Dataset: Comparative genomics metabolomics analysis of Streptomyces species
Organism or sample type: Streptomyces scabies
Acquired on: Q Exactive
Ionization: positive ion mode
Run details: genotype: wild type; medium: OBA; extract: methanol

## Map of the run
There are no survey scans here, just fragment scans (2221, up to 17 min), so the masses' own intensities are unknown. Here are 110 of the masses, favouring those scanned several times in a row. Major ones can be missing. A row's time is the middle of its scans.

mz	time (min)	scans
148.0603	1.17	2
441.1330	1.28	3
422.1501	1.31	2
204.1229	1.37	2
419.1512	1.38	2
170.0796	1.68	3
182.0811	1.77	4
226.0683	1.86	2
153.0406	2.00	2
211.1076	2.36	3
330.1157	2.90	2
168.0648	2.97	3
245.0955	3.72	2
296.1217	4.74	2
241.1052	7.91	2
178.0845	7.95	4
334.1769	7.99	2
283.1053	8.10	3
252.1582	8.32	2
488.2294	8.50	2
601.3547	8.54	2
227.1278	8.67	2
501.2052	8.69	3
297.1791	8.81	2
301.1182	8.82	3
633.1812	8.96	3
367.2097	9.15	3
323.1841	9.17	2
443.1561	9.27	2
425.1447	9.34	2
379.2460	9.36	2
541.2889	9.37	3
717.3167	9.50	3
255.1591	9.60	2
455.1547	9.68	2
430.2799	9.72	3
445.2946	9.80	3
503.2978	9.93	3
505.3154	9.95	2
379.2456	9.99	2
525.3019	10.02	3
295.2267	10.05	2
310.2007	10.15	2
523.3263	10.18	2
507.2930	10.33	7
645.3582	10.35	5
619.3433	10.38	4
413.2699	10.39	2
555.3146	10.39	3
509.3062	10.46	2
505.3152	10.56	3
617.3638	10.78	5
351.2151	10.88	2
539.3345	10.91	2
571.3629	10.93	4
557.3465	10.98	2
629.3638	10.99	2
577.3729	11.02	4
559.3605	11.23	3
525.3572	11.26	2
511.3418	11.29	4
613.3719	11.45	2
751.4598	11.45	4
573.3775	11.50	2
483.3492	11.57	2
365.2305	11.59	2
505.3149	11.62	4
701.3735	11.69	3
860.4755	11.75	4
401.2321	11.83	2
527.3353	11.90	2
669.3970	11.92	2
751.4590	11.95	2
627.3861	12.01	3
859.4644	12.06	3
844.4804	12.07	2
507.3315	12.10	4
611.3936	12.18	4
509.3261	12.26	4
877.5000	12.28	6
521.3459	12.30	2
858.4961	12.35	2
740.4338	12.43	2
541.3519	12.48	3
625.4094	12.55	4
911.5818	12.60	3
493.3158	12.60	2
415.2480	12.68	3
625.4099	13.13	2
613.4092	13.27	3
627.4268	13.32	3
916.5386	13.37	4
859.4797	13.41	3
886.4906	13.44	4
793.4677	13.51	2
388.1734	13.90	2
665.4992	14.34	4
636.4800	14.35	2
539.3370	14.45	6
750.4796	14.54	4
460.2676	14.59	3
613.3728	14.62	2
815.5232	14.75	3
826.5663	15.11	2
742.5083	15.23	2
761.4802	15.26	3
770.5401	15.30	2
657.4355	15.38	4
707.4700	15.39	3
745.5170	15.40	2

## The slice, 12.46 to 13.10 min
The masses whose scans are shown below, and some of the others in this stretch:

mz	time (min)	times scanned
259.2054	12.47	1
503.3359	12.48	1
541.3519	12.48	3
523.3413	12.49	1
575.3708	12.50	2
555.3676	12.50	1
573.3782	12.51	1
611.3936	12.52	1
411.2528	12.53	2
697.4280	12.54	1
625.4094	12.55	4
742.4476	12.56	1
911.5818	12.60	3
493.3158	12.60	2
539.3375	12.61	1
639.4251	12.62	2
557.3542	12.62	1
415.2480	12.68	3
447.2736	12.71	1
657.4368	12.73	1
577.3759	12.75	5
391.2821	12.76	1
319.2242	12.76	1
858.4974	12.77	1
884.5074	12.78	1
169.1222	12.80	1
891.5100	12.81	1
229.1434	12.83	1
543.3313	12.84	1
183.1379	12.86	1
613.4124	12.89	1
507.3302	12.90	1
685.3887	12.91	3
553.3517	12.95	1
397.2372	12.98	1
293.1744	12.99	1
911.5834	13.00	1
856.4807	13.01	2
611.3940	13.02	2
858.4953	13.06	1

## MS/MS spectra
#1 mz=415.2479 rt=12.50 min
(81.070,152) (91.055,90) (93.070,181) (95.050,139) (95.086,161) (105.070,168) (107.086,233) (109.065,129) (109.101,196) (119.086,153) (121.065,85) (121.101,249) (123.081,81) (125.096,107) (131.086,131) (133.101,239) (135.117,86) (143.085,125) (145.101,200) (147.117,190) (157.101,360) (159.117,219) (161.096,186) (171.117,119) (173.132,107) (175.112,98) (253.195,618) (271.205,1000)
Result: Best ion formula, uncertain: C25H35O5+. This scan alone may not settle the call. (p = 0.73).
Assigned peaks: m/z 81.070 C6H9+; m/z 91.055 C7H7+; m/z 93.070 C7H9+; m/z 95.050 C6H7O+; m/z 95.086 C7H11+; m/z 105.070 C8H9+; m/z 107.086 C8H11+; m/z 109.065 C7H9O+; m/z 109.101 C8H13+; m/z 119.086 C9H11+; m/z 121.065 C8H9O+; m/z 121.101 C9H13+; m/z 123.081 C8H11O+; m/z 125.096 C8H13O+; m/z 131.086 C10H11+; m/z 133.101 C10H13+; m/z 135.117 C10H15+; m/z 143.085 C11H11+; m/z 145.101 C11H13+; m/z 147.117 C11H15+; m/z 157.101 C12H13+; m/z 159.117 C12H15+; m/z 161.096 C11H13O+; m/z 171.117 C13H15+; m/z 173.132 C13H17+; m/z 175.112 C12H15O+; m/z 253.195 C19H25+; m/z 271.205 C19H27O+

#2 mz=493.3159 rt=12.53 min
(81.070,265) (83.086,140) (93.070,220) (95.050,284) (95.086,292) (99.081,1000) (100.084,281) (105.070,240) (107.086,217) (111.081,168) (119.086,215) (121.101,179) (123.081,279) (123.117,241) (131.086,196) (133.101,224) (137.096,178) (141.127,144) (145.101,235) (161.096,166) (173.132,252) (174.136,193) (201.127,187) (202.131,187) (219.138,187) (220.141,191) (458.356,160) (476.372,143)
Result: Best ion formula, uncertain: C28H45O7+. (p = 0.82).
Assigned peaks: m/z 81.070 C6H9+; m/z 83.086 C6H11+; m/z 93.070 C7H9+; m/z 95.050 C6H7O+; m/z 95.086 C7H11+; m/z 99.081 C6H11O+; m/z 105.070 C8H9+; m/z 107.086 C8H11+; m/z 111.081 C7H11O+; m/z 119.086 C9H11+; m/z 121.101 C9H13+; m/z 123.081 C8H11O+; m/z 123.117 C9H15+; m/z 131.086 C10H11+; m/z 133.101 C10H13+; m/z 137.096 C9H13O+; m/z 141.127 C9H17O+; m/z 145.101 C11H13+; m/z 161.096 C11H13O+; m/z 173.132 C13H17+; m/z 201.127 C14H17O+; m/z 219.138 C14H19O2+

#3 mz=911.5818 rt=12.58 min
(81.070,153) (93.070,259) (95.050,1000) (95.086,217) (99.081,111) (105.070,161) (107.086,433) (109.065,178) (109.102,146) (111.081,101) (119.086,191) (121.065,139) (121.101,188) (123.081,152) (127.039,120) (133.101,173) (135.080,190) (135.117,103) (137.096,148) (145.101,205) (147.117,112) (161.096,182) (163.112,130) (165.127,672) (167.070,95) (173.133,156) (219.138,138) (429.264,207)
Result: Fragments with one fitting formula: 173.133 C13H17+, 165.127 C11H17O+, 163.112 C11H15O+, 161.096 C11H13O+, 147.117 C11H15+, 145.101 C11H13+, 137.096 C9H13O+, 135.117 C10H15+, 135.080 C9H11O+, 133.101 C10H13+, 127.039 C6H7O3+, 123.081 C8H11O+, 121.101 C9H13+, 121.065 C8H9O+, 119.086 C9H11+, 111.081 C7H11O+, 109.102 C8H13+, 109.065 C7H9O+, 107.086 C8H11+, 105.070 C8H9+, 99.081 C6H11O+, 95.086 C7H11+, 95.050 C6H7O+, 93.070 C7H9+, 81.070 C6H9+.

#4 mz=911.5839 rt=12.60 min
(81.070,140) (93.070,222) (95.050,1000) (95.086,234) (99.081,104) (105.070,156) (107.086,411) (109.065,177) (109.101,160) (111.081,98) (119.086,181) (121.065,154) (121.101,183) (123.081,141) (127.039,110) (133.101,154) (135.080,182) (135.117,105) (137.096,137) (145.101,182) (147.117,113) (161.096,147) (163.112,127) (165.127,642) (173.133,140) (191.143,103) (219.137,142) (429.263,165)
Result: Fragments with one fitting formula: 173.133 C13H17+, 165.127 C11H17O+, 163.112 C11H15O+, 161.096 C11H13O+, 147.117 C11H15+, 145.101 C11H13+, 137.096 C9H13O+, 135.117 C10H15+, 135.080 C9H11O+, 133.101 C10H13+, 127.039 C6H7O3+, 123.081 C8H11O+, 121.101 C9H13+, 121.065 C8H9O+, 119.086 C9H11+, 111.081 C7H11O+, 109.101 C8H13+, 109.065 C7H9O+, 107.086 C8H11+, 105.070 C8H9+, 99.081 C6H11O+, 95.086 C7H11+, 95.050 C6H7O+, 93.070 C7H9+, 81.070 C6H9+.

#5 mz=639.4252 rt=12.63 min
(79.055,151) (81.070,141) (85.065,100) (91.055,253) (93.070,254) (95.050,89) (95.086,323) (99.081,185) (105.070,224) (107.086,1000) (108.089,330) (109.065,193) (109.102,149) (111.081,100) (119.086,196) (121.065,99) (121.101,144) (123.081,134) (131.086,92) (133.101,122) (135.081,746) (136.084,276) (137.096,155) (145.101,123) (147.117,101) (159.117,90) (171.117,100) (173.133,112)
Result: Best ion formula, uncertain: C39H59O7+. (p = 0.51).
Candidates for C39H60O8 [M+H-H2O]+, with the chance of each: C=CC=CCCC1OC2CCC3(C)OC4C(O)CC5(C)OC(CCC=C(C)C(C)=CC=O)C(C)CC5OC4CC3OC2CCC1(C)O: 15%; other: 85%
Assigned peaks: m/z 79.055 C6H7+; m/z 81.070 C6H9+; m/z 85.065 C5H9O+; m/z 91.055 C7H7+; m/z 93.070 C7H9+; m/z 95.050 C6H7O+; m/z 95.086 C7H11+; m/z 99.081 C6H11O+; m/z 105.070 C8H9+; m/z 107.086 C8H11+; m/z 109.065 C7H9O+; m/z 109.102 C8H13+; m/z 111.081 C7H11O+; m/z 119.086 C9H11+; m/z 121.065 C8H9O+; m/z 121.101 C9H13+; m/z 123.081 C8H11O+; m/z 131.086 C10H11+; m/z 133.101 C10H13+; m/z 135.081 C9H11O+; m/z 137.096 C9H13O+; m/z 145.101 C11H13+; m/z 147.117 C11H15+; m/z 159.117 C12H15+; m/z 171.117 C13H15+; m/z 173.133 C13H17+

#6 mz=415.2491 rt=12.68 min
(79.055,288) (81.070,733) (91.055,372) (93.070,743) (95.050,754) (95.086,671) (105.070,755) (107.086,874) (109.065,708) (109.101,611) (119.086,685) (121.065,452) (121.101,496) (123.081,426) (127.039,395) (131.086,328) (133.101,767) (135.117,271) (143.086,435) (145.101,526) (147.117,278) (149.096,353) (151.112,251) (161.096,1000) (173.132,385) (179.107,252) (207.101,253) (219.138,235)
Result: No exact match. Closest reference: Atranone B, COC1=C(C(C)C)C2CC=C(C)C3OC(C)(O)C4C(=O)OC(=C(C)CCC2(C)OC1=O)C34 ([M+H]+ 447.2377), shifted by -31.9898 (-O2). Formula C25H34O5, [M+H]+. The scaffold is a hypothesis.
Assigned peaks: m/z 79.055 C6H7+; m/z 81.070 C6H9+; m/z 91.055 C7H7+; m/z 93.070 C7H9+; m/z 95.050 C6H7O+; m/z 95.086 C7H11+; m/z 105.070 C8H9+; m/z 107.086 C8H11+; m/z 109.065 C7H9O+; m/z 109.101 C8H13+; m/z 119.086 C9H11+; m/z 121.065 C8H9O+; m/z 121.101 C9H13+; m/z 123.081 C8H11O+; m/z 131.086 C10H11+; m/z 133.101 C10H13+; m/z 135.117 C10H15+; m/z 143.086 C11H11+; m/z 145.101 C11H13+; m/z 147.117 C11H15+; m/z 149.096 C10H13O+; m/z 161.096 C11H13O+

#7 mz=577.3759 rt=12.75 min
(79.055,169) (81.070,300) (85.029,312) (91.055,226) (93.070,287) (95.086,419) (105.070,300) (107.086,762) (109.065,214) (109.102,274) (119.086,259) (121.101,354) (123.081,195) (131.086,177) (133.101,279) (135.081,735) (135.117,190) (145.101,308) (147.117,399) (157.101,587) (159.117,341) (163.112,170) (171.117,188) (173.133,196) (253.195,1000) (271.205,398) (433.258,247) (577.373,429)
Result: Fragments with one fitting formula: 173.133 C13H17+, 171.117 C13H15+, 163.112 C11H15O+, 159.117 C12H15+, 157.101 C12H13+, 147.117 C11H15+, 145.101 C11H13+, 135.117 C10H15+, 135.081 C9H11O+, 133.101 C10H13+, 131.086 C10H11+, 123.081 C8H11O+, 121.101 C9H13+, 119.086 C9H11+, 109.102 C8H13+, 109.065 C7H9O+, 107.086 C8H11+, 105.070 C8H9+, 95.086 C7H11+, 93.070 C7H9+, 91.055 C7H7+, 85.029 C4H5O2+, 81.070 C6H9+.

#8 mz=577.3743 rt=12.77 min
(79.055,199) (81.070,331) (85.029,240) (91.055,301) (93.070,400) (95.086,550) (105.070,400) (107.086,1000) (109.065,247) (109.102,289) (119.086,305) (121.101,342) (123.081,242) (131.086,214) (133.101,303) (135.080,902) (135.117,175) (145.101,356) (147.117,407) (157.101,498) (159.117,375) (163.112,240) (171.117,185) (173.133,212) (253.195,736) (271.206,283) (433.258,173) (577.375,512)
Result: Best ion formula, uncertain: C33H53O8+. The call may need more than this one scan. (p = 0.62).
Assigned peaks: m/z 79.055 C6H7+; m/z 81.070 C6H9+; m/z 85.029 C4H5O2+; m/z 91.055 C7H7+; m/z 93.070 C7H9+; m/z 95.086 C7H11+; m/z 105.070 C8H9+; m/z 107.086 C8H11+; m/z 109.065 C7H9O+; m/z 109.102 C8H13+; m/z 119.086 C9H11+; m/z 121.101 C9H13+; m/z 123.081 C8H11O+; m/z 131.086 C10H11+; m/z 133.101 C10H13+; m/z 135.080 C9H11O+; m/z 135.117 C10H15+; m/z 145.101 C11H13+; m/z 147.117 C11H15+; m/z 157.101 C12H13+; m/z 159.117 C12H15+; m/z 163.112 C11H15O+; m/z 171.117 C13H15+; m/z 173.133 C13H17+; m/z 253.195 C19H25+; m/z 271.206 C19H27O+; m/z 577.375 C33H53O8+ precursor

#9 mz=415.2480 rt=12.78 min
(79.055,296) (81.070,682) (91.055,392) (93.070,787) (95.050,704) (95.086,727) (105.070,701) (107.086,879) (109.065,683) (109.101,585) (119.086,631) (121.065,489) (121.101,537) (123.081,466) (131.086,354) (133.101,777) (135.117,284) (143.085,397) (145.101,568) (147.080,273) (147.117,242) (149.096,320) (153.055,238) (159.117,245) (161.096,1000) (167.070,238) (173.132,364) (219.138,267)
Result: Ion formula C25H35O5+; adduct and structure open. (p = 0.98).
Assigned peaks: m/z 79.055 C6H7+; m/z 81.070 C6H9+; m/z 91.055 C7H7+; m/z 93.070 C7H9+; m/z 95.050 C6H7O+; m/z 95.086 C7H11+; m/z 105.070 C8H9+; m/z 107.086 C8H11+; m/z 109.065 C7H9O+; m/z 109.101 C8H13+; m/z 119.086 C9H11+; m/z 121.065 C8H9O+; m/z 121.101 C9H13+; m/z 123.081 C8H11O+; m/z 131.086 C10H11+; m/z 133.101 C10H13+; m/z 135.117 C10H15+; m/z 143.085 C11H11+; m/z 145.101 C11H13+; m/z 147.080 C10H11O+; m/z 147.117 C11H15+; m/z 149.096 C10H13O+; m/z 153.055 C8H9O3+; m/z 159.117 C12H15+; m/z 161.096 C11H13O+; m/z 167.070 C9H11O3+; m/z 173.132 C13H17+; m/z 219.138 C14H19O2+

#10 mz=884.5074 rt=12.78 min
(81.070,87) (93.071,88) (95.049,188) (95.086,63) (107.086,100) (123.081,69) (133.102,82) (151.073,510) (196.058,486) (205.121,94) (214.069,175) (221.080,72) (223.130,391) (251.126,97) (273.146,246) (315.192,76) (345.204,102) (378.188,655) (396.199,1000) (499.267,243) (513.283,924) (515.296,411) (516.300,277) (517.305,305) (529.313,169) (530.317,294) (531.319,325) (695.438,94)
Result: Fragments with one fitting formula: 133.102 C10H13+, 123.081 C8H11O+, 107.086 C8H11+, 95.049 C6H7O+, 81.070 C6H9+.

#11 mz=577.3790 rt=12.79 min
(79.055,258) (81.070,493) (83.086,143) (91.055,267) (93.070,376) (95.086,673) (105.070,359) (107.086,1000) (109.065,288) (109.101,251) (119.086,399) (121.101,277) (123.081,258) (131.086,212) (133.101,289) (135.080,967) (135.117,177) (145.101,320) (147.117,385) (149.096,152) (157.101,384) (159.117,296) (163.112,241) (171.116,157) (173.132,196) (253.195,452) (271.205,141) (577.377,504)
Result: Ranked ion formulas (unconfirmed): C39H49N2O2+ 0.34. Fragments with one fitting formula: 173.132 C13H17+, 163.112 C11H15O+, 159.117 C12H15+, 157.101 C12H13+, 149.096 C10H13O+, 147.117 C11H15+, 145.101 C11H13+, 135.117 C10H15+, 135.080 C9H11O+, 133.101 C10H13+, 131.086 C10H11+, 123.081 C8H11O+, 121.101 C9H13+, 119.086 C9H11+, 109.101 C8H13+, 109.065 C7H9O+, 107.086 C8H11+, 105.070 C8H9+, 95.086 C7H11+, 93.070 C7H9+, 91.055 C7H7+, 81.070 C6H9+.

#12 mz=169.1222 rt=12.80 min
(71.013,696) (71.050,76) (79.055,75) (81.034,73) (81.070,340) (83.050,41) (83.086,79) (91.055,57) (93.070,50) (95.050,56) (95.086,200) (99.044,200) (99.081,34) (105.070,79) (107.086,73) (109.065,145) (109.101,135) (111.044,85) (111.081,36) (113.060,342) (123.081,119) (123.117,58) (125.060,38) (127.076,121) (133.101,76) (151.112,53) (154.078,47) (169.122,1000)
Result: Ion C10H17O2+, likely [M+H]+ of C10H16O2; structure open. (p = 0.98).
Assigned peaks: m/z 71.013 C3H3O2+ (C7H14 lost); m/z 71.050 C4H7O+ (C6H10O lost); m/z 79.055 C6H7+ (C4H10O2 lost); m/z 81.034 C5H5O+ (C5H12O lost); m/z 81.070 C6H9+ (C4H8O2 lost); m/z 83.050 C5H7O+ (C5H10O lost); m/z 83.086 C6H11+ (C4H6O2 lost); m/z 91.055 C7H7+; m/z 93.070 C7H9+ (C3H8O2 lost); m/z 95.050 C6H7O+ (C4H10O lost); m/z 95.086 C7H11+ (C3H6O2 lost); m/z 99.044 C5H7O2+ (C5H10 lost); m/z 99.081 C6H11O+ (C4H6O lost); m/z 105.070 C8H9+; m/z 107.086 C8H11+ (C2H6O2 lost); m/z 109.065 C7H9O+ (C3H8O lost); m/z 109.101 C8H13+ (C2H4O2 lost); m/z 111.044 C6H7O2+ (C4H10 lost); m/z 111.081 C7H11O+ (C3H6O lost); m/z 113.060 C6H9O2+ (C4H8 lost); m/z 123.081 C8H11O+ (C2H6O lost); m/z 123.117 C9H15+ (CH2O2 lost); m/z 125.060 C7H9O2+ (C3H8 lost); m/z 127.076 C7H11O2+ (C3H6 lost); m/z 133.101 C10H13+ (2 H2O lost); m/z 151.112 C10H15O+ (H2O lost); m/z 169.122 C10H17O2+ precursor

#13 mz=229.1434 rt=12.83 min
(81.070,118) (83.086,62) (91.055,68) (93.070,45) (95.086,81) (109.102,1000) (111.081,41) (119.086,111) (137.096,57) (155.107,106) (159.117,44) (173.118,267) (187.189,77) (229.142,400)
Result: Ion C12H21O4+, likely [M+H]+ of C12H20O4; structure open. (p = 0.91).
Assigned peaks: m/z 81.070 C6H9+; m/z 83.086 C6H11+; m/z 91.055 C7H7+; m/z 93.070 C7H9+; m/z 95.086 C7H11+; m/z 109.102 C8H13+; m/z 111.081 C7H11O+; m/z 119.086 C9H11+; m/z 137.096 C9H13O+ (C3H8O3 lost); m/z 155.107 C9H15O2+ (C3H6O2 lost); m/z 173.118 C9H17O3+ (C3H4O lost); m/z 229.142 C12H21O4+ precursor

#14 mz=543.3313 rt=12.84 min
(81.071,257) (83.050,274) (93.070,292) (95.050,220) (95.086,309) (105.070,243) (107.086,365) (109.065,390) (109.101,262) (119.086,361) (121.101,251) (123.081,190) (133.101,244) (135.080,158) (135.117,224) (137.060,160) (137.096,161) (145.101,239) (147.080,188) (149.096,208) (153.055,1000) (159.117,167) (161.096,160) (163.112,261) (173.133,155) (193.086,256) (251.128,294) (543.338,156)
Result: Ion formula C32H47O7+; adduct and structure open. (p = 0.99).
Assigned peaks: m/z 81.071 C6H9+; m/z 83.050 C5H7O+; m/z 93.070 C7H9+; m/z 95.050 C6H7O+; m/z 95.086 C7H11+; m/z 105.070 C8H9+; m/z 107.086 C8H11+; m/z 109.065 C7H9O+; m/z 109.101 C8H13+; m/z 119.086 C9H11+; m/z 121.101 C9H13+; m/z 123.081 C8H11O+; m/z 133.101 C10H13+; m/z 135.080 C9H11O+; m/z 135.117 C10H15+; m/z 137.060 C8H9O2+; m/z 137.096 C9H13O+; m/z 145.101 C11H13+; m/z 147.080 C10H11O+; m/z 149.096 C10H13O+; m/z 153.055 C8H9O3+; m/z 159.117 C12H15+; m/z 161.096 C11H13O+; m/z 163.112 C11H15O+; m/z 173.133 C13H17+; m/z 193.086 C11H13O3+; m/z 251.128 C14H19O4+; m/z 543.338 C32H47O7+ precursor

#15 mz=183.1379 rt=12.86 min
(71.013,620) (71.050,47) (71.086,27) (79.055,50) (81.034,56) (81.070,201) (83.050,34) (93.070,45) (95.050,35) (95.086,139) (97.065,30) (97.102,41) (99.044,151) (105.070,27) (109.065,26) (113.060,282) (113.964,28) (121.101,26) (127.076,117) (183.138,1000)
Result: Ion C11H19O2+, likely [M+H]+ of C11H18O2; structure open. (p = 0.97).
Candidates for C11H18O2 [M+H]+, with the chance of each: 2-hexyl-2,3-dihydropyran-4-one, CCCCCCC1CC(=O)C=CO1: 14%; other: 86%
Assigned peaks: m/z 71.013 C3H3O2+; m/z 71.050 C4H7O+; m/z 71.086 C5H11+; m/z 79.055 C6H7+; m/z 81.034 C5H5O+; m/z 81.070 C6H9+; m/z 83.050 C5H7O+; m/z 93.070 C7H9+ (C4H10O2 lost); m/z 95.050 C6H7O+ (C5H12O lost); m/z 95.086 C7H11+ (C4H8O2 lost); m/z 97.065 C6H9O+ (C5H10O lost); m/z 97.102 C7H13+ (C4H6O2 lost); m/z 99.044 C5H7O2+ (C6H12 lost); m/z 105.070 C8H9+; m/z 109.065 C7H9O+ (C4H10O lost); m/z 113.060 C6H9O2+ (C5H10 lost); m/z 121.101 C9H13+ (C2H6O2 lost); m/z 127.076 C7H11O2+ (C4H8 lost); m/z 183.138 C11H19O2+ precursor

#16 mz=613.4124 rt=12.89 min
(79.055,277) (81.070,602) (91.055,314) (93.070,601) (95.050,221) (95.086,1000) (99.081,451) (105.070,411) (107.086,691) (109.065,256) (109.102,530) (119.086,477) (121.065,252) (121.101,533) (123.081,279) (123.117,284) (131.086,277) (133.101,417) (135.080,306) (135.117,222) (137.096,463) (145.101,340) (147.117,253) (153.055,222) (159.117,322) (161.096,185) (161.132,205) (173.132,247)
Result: Ion formula C37H57O7+; adduct and structure open. (p = 0.93).
Assigned peaks: m/z 79.055 C6H7+; m/z 81.070 C6H9+; m/z 91.055 C7H7+; m/z 93.070 C7H9+; m/z 95.050 C6H7O+; m/z 95.086 C7H11+; m/z 99.081 C6H11O+; m/z 105.070 C8H9+; m/z 107.086 C8H11+; m/z 109.065 C7H9O+; m/z 109.102 C8H13+; m/z 119.086 C9H11+; m/z 121.065 C8H9O+; m/z 121.101 C9H13+; m/z 123.081 C8H11O+; m/z 123.117 C9H15+; m/z 131.086 C10H11+; m/z 133.101 C10H13+; m/z 135.080 C9H11O+; m/z 135.117 C10H15+; m/z 137.096 C9H13O+; m/z 145.101 C11H13+; m/z 147.117 C11H15+; m/z 153.055 C8H9O3+; m/z 159.117 C12H15+; m/z 161.096 C11H13O+; m/z 161.132 C12H17+; m/z 173.132 C13H17+

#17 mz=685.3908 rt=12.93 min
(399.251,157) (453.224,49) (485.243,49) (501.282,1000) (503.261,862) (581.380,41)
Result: Ion C37H58NaO10+, likely [M+Na]+ of C37H58O10; structure open. This scan alone may not settle the call. (p = 0.74).
Assigned peaks: m/z 399.251 C23H36NaO4+; m/z 453.224 C25H34NaO6+; m/z 501.282 C27H42NaO7+; m/z 503.261 C26H40NaO8+

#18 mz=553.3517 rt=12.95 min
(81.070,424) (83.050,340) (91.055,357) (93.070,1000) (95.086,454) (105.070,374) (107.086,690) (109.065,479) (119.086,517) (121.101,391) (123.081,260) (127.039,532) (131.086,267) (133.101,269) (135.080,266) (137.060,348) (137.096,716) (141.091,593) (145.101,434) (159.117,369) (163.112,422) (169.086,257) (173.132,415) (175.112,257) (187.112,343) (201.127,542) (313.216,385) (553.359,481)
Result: Ion formula C34H49O6+; adduct and structure open. (p = 0.93).
Assigned peaks: m/z 81.070 C6H9+; m/z 83.050 C5H7O+; m/z 91.055 C7H7+; m/z 93.070 C7H9+; m/z 95.086 C7H11+; m/z 105.070 C8H9+; m/z 107.086 C8H11+; m/z 109.065 C7H9O+; m/z 119.086 C9H11+; m/z 121.101 C9H13+; m/z 123.081 C8H11O+; m/z 127.039 C6H7O3+; m/z 131.086 C10H11+; m/z 133.101 C10H13+; m/z 135.080 C9H11O+; m/z 137.060 C8H9O2+; m/z 137.096 C9H13O+; m/z 141.091 C8H13O2+; m/z 145.101 C11H13+; m/z 159.117 C12H15+; m/z 163.112 C11H15O+; m/z 169.086 C9H13O3+; m/z 173.132 C13H17+; m/z 175.112 C12H15O+; m/z 187.112 C13H15O+; m/z 201.127 C14H17O+; m/z 313.216 C21H29O2+; m/z 553.359 C34H49O6+ precursor

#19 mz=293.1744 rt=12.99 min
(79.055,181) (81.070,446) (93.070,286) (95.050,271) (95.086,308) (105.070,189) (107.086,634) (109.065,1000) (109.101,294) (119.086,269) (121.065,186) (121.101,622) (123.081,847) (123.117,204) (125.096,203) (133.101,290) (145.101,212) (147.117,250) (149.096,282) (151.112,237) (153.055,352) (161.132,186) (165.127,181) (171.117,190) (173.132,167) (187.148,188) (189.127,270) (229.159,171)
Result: Ion formula C17H25O4+; adduct and structure open. (p = 0.99).
Assigned peaks: m/z 79.055 C6H7+; m/z 81.070 C6H9+; m/z 93.070 C7H9+; m/z 95.050 C6H7O+; m/z 95.086 C7H11+; m/z 105.070 C8H9+; m/z 107.086 C8H11+; m/z 109.065 C7H9O+; m/z 109.101 C8H13+; m/z 119.086 C9H11+; m/z 121.065 C8H9O+; m/z 121.101 C9H13+; m/z 123.081 C8H11O+; m/z 123.117 C9H15+; m/z 125.096 C8H13O+; m/z 133.101 C10H13+; m/z 145.101 C11H13+; m/z 147.117 C11H15+; m/z 149.096 C10H13O+; m/z 151.112 C10H15O+; m/z 153.055 C8H9O3+; m/z 161.132 C12H17+; m/z 165.127 C11H17O+; m/z 171.117 C13H15+; m/z 173.132 C13H17+; m/z 187.148 C14H19+; m/z 189.127 C13H17O+; m/z 229.159 C16H21O+ (CH2O2 + H2O lost)

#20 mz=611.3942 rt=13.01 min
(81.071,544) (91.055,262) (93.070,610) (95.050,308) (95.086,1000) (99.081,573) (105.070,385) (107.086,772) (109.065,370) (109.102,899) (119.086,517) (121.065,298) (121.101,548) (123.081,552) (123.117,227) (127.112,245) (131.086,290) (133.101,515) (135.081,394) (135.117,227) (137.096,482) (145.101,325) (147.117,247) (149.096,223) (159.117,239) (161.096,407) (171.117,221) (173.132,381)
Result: Ranked ion formulas (unconfirmed): C37H55O7+ 0.78. The first would be C37H54O7 as [M+H]+. Under C37H55O7+: assigned ions: 173.132 C13H17+, 171.117 C13H15+, 161.096 C11H13O+, 159.117 C12H15+, 149.096 C10H13O+, 147.117 C11H15+, 145.101 C11H13+, 137.096 C9H13O+, 135.117 C10H15+, 135.081 C9H11O+, 133.101 C10H13+, 131.086 C10H11+, 127.112 C8H15O+, 123.117 C9H15+, 123.081 C8H11O+, 121.101 C9H13+, 121.065 C8H9O+, 119.086 C9H11+, 109.102 C8H13+, 109.065 C7H9O+, 107.086 C8H11+, 105.070 C8H9+, 99.081 C6H11O+, 95.086 C7H11+, 95.050 C6H7O+, 93.070 C7H9+, 91.055 C7H7+, 81.071 C6H9+.

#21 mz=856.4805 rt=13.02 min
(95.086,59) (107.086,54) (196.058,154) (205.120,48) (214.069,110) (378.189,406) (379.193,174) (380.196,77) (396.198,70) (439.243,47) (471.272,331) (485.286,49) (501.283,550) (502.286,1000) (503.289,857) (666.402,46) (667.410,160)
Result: Best ion formula, uncertain: C45H71NNaO13+. (p = 0.64).
Candidates for C45H71NO13 [M+Na]+, with the chance of each: CC=CC1OC(O)(C(C)C(O)C(C)C2OC(=O)C(OC)=CC(C)=CC(C)C(O)C(CC)C=C(C)CC(C)=CC=CC2O)CC(OC2CC(O)C(OC(N)=O)C(C)O2)C1C (in silico): 7%; CC=CC1OC(O)(C(C)C(O)C(C)C2OC(=O)C(OC)=CC(C)=CC(C)C(O)C(C)C=C(C)CC(C)=CC=CC2OC)CC(OC2CC(O)C(OC(N)=O)C(C)O2)C1C (in silico): 5%; other: 88%
Assigned peaks: m/z 95.086 C7H11+; m/z 107.086 C8H11+; m/z 196.058 C7H11NNaO4+; m/z 205.120 C11H18NaO2+; m/z 214.069 C7H13NNaO5+; m/z 378.189 C18H29NNaO6+; m/z 439.243 C34H31+; m/z 471.272 C26H40NaO6+; m/z 501.283 C27H42NaO7+; m/z 502.286 C21H44NO12+; m/z 503.289 C28H41NO7+•; m/z 666.402 C39H56NO8+; m/z 667.410 C39H57NO8+•

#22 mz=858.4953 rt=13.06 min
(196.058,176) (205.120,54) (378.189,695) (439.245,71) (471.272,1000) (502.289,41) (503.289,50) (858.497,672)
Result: Ion C45H73NNaO13+, likely [M+Na]+ of C45H73NO13; structure open. (p = 0.74).
Assigned peaks: m/z 196.058 C7H11NNaO4+; m/z 205.120 C11H18NaO2+; m/z 378.189 C18H29NNaO6+; m/z 439.245 C25H36NaO5+; m/z 471.272 C26H40NaO6+; m/z 858.497 C45H73NNaO13+ precursor

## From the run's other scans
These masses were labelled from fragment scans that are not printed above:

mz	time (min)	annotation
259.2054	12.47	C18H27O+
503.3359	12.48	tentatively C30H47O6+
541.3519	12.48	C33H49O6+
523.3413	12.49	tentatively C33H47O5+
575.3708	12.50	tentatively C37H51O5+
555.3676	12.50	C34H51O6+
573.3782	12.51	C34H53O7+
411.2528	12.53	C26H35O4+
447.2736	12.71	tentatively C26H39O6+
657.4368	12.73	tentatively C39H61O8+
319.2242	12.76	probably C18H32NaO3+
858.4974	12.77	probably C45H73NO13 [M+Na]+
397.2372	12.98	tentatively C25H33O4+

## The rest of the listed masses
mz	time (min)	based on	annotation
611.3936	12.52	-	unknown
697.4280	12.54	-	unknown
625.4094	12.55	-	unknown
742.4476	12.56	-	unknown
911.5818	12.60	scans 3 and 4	unknown
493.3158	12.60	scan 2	tentatively C28H45O7+
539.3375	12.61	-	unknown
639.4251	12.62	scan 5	tentatively C39H59O7+
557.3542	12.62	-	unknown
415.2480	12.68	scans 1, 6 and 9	probably C25H34O5 [M+H]+
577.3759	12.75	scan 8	tentatively C33H53O8+
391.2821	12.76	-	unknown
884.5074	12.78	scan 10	unknown
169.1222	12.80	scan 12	probably C10H16O2 [M+H]+
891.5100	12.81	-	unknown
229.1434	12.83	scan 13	probably C12H20O4 [M+H]+
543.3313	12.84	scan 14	C32H47O7+
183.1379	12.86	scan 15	probably C11H18O2 [M+H]+
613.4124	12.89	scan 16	C37H57O7+
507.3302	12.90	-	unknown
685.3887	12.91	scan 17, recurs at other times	probably C37H58O10 [M+Na]+ (perhaps background, or a peak's tail)
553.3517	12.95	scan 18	C34H49O6+
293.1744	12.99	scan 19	C17H25O4+
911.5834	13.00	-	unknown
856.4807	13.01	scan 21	tentatively C45H71NNaO13+
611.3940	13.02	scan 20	unknown
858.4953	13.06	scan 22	probably C45H73NO13 [M+Na]+